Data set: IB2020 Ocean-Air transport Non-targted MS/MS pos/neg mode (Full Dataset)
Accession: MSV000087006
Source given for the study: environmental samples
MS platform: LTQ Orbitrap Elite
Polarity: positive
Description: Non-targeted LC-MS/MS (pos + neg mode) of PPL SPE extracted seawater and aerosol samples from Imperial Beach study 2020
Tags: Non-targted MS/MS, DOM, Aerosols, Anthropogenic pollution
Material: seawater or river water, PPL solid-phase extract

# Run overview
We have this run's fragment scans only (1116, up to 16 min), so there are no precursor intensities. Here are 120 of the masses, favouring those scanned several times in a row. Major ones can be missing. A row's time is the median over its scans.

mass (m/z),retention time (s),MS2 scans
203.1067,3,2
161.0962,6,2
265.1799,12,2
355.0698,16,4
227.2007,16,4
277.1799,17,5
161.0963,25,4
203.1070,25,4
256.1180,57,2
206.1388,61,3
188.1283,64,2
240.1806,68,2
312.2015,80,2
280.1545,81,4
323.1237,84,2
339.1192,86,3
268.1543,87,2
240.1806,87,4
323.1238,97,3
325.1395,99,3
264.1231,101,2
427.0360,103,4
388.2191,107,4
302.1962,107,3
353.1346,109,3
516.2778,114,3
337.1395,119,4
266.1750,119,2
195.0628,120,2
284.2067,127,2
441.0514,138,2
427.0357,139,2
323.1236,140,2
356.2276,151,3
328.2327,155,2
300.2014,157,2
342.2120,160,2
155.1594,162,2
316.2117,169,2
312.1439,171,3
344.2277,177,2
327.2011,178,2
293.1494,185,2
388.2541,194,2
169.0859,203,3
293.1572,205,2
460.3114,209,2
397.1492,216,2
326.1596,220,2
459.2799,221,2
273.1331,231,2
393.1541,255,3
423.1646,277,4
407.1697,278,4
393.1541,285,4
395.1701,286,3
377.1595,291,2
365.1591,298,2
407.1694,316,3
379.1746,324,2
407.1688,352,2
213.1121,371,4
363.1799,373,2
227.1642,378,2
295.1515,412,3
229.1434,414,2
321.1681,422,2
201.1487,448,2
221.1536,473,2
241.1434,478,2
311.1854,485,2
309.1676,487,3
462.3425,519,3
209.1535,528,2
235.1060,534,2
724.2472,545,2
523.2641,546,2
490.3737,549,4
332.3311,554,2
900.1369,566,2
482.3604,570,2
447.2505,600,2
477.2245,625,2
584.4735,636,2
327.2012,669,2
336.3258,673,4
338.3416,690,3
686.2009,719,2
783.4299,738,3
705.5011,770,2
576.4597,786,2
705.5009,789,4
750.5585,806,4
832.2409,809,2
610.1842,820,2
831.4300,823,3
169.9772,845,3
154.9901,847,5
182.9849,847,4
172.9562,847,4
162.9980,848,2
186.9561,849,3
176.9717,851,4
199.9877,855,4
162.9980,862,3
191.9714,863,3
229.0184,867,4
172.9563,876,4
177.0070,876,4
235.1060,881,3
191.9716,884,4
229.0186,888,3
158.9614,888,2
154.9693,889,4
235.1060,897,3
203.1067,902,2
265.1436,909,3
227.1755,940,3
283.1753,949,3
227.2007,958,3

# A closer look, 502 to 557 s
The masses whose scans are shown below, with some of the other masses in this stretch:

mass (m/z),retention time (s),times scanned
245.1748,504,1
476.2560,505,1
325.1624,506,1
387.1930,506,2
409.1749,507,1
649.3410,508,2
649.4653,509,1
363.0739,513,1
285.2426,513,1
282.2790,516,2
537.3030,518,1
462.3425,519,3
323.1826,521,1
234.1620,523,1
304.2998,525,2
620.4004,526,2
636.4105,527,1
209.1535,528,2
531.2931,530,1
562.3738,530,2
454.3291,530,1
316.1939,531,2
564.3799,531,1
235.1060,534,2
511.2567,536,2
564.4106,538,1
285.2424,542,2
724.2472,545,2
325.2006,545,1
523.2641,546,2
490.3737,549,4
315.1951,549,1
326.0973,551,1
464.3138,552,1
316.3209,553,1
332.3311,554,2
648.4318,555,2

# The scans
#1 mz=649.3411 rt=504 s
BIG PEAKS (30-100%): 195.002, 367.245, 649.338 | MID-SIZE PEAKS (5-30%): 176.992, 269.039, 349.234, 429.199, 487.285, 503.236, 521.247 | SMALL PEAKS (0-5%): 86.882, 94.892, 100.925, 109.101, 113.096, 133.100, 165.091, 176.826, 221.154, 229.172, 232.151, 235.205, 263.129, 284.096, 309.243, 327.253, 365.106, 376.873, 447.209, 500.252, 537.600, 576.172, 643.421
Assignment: Composition C29H54NaO14+; not identified further. A better scan would help confirm this.

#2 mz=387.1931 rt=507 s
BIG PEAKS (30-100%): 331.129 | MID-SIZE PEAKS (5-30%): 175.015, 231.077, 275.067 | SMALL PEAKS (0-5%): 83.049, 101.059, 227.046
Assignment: Best ion formula, uncertain: C21H32KO4+. This ion alone may not settle the call. Estimated probability 0.74.
Fragment ions: m/z 331.129 C17H24KO4+ loss of C4H8 | m/z 275.067 C13H16KO4+ | m/z 231.077 C12H16KO2+ | m/z 175.015 C8H8KO2+

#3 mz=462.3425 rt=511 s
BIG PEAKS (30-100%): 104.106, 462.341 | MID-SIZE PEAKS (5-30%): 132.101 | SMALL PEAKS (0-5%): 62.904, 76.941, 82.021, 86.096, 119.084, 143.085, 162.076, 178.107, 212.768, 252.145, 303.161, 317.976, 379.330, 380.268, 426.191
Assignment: [M+H]+ of C24H47NO7; a weak lead is LDGCC 14:0, CCCCCCCCCCCCCC(=O)OCC(O)COC(OCC[N+](C)(C)C)C(=O)[O-] or something close to it. Estimated probability 0.62.
Fragment ions: m/z 462.341 C24H48NO7+ precursor | m/z 178.107 C7H16NO4+ | m/z 132.101 C6H14NO2+ | m/z 104.106 C5H14NO+

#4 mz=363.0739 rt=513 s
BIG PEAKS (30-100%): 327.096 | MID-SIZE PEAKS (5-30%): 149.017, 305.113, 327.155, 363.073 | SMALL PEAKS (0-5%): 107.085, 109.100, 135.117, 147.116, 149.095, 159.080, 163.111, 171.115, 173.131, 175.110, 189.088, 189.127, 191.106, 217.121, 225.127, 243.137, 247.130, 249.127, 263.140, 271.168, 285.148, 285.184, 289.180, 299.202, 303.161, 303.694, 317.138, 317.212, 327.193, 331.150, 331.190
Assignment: Best ion formula, uncertain: C14H22Cl2NaO5+. Estimated probability 0.51.
Fragment ions: m/z 363.073 C14H22Cl2NaO5+ precursor | m/z 327.096 C14H21ClNaO5+ loss of HCl | m/z 305.113 C14H22ClO5+ loss of ClNa

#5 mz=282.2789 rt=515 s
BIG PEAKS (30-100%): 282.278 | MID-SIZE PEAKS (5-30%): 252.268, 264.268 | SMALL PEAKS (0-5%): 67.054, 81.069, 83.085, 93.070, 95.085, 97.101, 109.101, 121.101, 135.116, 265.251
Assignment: [M+H-H2O]+ of SPB 18:1;O2, C18H37NO2; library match, given at the level the spectrum supports.
Fragment ions: m/z 282.278 C18H36NO+ precursor | m/z 264.268 C18H34N+ loss of H2O | m/z 252.268 C17H34N+ loss of CH2O | m/z 135.116 C10H15+ | m/z 121.101 C9H13+ | m/z 109.101 C8H13+ | m/z 97.101 C7H13+ | m/z 95.085 C7H11+ | m/z 93.070 C7H9+ | m/z 83.085 C6H11+ | m/z 81.069 C6H9+

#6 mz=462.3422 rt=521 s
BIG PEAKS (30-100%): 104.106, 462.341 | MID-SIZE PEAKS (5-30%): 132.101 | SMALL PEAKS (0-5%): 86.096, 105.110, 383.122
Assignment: [M+H]+ of C24H47NO7; a weak lead is LDGCC 14:0, CCCCCCCCCCCCCC(=O)OCC(O)COC(OCC[N+](C)(C)C)C(=O)[O-] or something close to it. Estimated probability 0.63.
Fragment ions: m/z 462.341 C24H48NO7+ precursor | m/z 132.101 C6H14NO2+ | m/z 104.106 C5H14NO+

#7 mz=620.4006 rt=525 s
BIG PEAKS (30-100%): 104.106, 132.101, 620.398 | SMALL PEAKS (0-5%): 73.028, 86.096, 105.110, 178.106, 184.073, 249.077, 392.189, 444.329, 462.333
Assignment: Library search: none. Ranked ion formulas (unconfirmed): C31H58NO11+, score 0.56. Assuming C31H58NO11+: assigned ions: 444.329 C24H46NO6+, 392.189 C17H30NO9+, 178.106 C7H16NO4+.

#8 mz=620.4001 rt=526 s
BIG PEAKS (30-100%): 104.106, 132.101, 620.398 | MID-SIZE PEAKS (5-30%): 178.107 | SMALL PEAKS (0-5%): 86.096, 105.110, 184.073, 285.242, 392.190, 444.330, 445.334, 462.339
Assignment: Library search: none. Ranked ion formulas (unconfirmed): C31H58NO11+, score 0.76. By mass alone: 132.101 C6H14NO2+, 104.106 C5H14NO+. Often a marker: 104.106 (choline); isomers are possible.

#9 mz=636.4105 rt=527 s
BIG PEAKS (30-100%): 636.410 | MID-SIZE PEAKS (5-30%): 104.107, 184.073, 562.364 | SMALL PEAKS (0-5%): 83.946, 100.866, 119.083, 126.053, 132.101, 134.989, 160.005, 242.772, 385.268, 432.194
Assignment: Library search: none. Formula: undetermined. By mass alone: 132.101 C6H14NO2+, 104.107 C5H14NO+. Often a marker: 104.107 (choline); isomers are possible.

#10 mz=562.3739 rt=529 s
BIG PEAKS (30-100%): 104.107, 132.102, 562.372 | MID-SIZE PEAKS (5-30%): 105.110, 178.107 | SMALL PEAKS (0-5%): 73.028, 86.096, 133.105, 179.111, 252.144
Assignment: [M+H]+ of C32H51NO7; probably LDGCC 22:6, CCC=CCC=CCC=CCC=CCC=CCC=CCCC(=O)OCC(O)COC(OCC[N+](C)(C)C)C(=O)[O-] or a near isomer. Estimated probability 0.80.
Fragment ions: m/z 562.372 C32H52NO7+ precursor | m/z 178.107 C7H16NO4+ | m/z 132.102 C6H14NO2+ | m/z 104.107 C5H14NO+

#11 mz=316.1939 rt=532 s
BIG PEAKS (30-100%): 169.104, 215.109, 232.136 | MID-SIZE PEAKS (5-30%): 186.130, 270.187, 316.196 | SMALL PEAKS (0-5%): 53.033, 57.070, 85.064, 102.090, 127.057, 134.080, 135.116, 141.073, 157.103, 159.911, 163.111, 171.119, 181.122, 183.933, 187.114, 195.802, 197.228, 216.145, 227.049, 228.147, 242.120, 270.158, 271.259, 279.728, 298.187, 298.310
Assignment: Likely formula C16H29NO3S ([M+H]+, ion C16H30NO3S+). Estimated probability 0.92.
Fragment ions: m/z 316.196 C16H30NO3S+ precursor | m/z 270.187 C15H28NOS+ loss of CH2O2 | m/z 232.136 C11H22NO2S+ loss of C5H8O | m/z 215.109 C11H19O2S+ | m/z 186.130 C10H20NS+ | m/z 169.104 C10H17S+

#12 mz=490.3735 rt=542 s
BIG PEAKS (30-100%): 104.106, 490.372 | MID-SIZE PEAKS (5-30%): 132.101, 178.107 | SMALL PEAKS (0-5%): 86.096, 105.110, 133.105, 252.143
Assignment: Composition C26H52NO7+; not identified further. Estimated probability 0.99.
Fragment ions: m/z 490.372 C26H52NO7+ precursor | m/z 178.107 C7H16NO4+ | m/z 132.101 C6H14NO2+ | m/z 104.106 C5H14NO+

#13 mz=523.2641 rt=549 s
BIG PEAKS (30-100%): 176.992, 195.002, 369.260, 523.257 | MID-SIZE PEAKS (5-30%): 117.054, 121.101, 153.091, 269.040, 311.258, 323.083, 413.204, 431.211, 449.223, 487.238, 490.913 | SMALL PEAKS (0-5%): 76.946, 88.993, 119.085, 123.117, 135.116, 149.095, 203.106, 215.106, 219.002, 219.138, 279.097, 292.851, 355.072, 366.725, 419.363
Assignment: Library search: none. Formula: undetermined. By mass alone: 149.095 C10H13O+, 135.116 C10H15+, 121.101 C9H13+, 119.085 C9H11+, 117.054 C5H9O3+.

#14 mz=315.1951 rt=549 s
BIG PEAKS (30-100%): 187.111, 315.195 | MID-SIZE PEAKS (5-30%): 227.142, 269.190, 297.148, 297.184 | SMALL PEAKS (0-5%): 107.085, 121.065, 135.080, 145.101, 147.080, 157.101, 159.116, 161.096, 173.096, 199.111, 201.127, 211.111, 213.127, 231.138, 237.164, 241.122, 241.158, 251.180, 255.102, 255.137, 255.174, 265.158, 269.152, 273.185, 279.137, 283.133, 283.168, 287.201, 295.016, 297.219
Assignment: Composition C20H27O3+; not identified further. Estimated probability 1.00. Class: Prenol lipids.
Fragment ions: m/z 315.195 C20H27O3+ precursor | m/z 297.184 C20H25O2+ loss of H2O | m/z 283.168 C19H23O2+ loss of CH4O | m/z 269.152 C18H21O2+ loss of C2H6O | m/z 265.158 C19H21O+ | m/z 255.174 C18H23O+ loss of C2H4O2 | m/z 255.137 C17H19O2+ loss of C3H8O | m/z 241.158 C17H21O+ loss of C3H6O2 | m/z 241.122 C16H17O2+ loss of C4H10O | m/z 231.138 C15H19O2+ loss of C5H8O | m/z 227.142 C16H19O+ loss of C4H8O2 | m/z 213.127 C15H17O+ | m/z 211.111 C15H15O+ | m/z 201.127 C14H17O+ | m/z 199.111 C14H15O+ | m/z 187.111 C13H15O+ | m/z 173.096 C12H13O+ | m/z 161.096 C11H13O+ | m/z 159.116 C12H15+ | m/z 157.101 C12H13+ | m/z 147.080 C10H11O+ | m/z 145.101 C11H13+ | m/z 135.080 C9H11O+ | m/z 121.065 C8H9O+ | m/z 107.085 C8H11+

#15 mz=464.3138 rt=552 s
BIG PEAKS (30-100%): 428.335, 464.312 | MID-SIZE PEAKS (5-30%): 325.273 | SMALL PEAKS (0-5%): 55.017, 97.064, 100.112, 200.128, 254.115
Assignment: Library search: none. Ranked ion formulas (unconfirmed): C24H47ClNO5+, score 0.08. Losses from the precursor: HCl to 428.335.

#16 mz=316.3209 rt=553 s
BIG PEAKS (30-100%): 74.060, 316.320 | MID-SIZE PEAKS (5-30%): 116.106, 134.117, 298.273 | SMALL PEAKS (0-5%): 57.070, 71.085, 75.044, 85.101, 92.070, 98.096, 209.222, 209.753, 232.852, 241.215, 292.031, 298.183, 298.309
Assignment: Likely formula C19H41NO2 ([M+H]+, ion C19H42NO2+). Estimated probability 0.95.
Fragment ions: m/z 316.320 C19H42NO2+ precursor | m/z 134.117 C6H16NO2+ | m/z 116.106 C6H14NO+ | m/z 74.060 C3H8NO+ | m/z 71.085 C5H11+

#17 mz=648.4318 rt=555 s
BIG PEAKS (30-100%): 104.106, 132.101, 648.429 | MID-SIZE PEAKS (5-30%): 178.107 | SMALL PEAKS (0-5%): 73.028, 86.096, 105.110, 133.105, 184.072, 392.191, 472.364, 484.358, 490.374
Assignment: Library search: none. Formula: undetermined. By mass alone: 132.101 C6H14NO2+, 104.106 C5H14NO+. Often a marker: 104.106 (choline); isomers are possible.

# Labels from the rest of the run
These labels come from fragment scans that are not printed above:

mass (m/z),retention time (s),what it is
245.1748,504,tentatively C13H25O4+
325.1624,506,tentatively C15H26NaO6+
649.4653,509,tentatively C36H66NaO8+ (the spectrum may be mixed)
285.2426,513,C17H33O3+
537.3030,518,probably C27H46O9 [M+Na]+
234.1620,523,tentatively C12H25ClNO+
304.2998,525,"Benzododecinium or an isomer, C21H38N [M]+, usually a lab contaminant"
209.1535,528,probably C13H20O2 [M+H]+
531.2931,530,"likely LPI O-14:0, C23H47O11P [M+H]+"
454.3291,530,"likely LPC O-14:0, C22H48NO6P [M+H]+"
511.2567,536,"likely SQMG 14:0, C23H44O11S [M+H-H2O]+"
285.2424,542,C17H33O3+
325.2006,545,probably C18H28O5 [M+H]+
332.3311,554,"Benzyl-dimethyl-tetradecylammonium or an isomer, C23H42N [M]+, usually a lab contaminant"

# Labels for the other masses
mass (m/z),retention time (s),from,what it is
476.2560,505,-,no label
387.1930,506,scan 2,tentatively C21H32KO4+
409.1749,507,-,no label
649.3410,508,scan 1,probably C29H54NaO14+
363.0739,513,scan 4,tentatively C14H22Cl2NaO5+
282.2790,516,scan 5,"putatively SPB 18:1;O2, C18H37NO2 [M+H-H2O]+"
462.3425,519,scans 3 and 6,"tentatively LDGCC 14:0 or an isomer, C24H47NO7 [M+H]+"
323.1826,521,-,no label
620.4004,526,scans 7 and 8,no label
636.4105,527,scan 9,no label
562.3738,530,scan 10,"likely LDGCC 22:6 or an isomer, C32H51NO7 [M+H]+"
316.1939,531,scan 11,probably C16H29NO3S [M+H]+
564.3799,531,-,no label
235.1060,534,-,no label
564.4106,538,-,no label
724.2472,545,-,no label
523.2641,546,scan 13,no label
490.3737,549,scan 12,C26H52NO7+
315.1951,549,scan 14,C20H27O3+
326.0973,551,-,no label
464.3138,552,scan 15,no label
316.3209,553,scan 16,probably C19H41NO2 [M+H]+
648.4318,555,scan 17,no label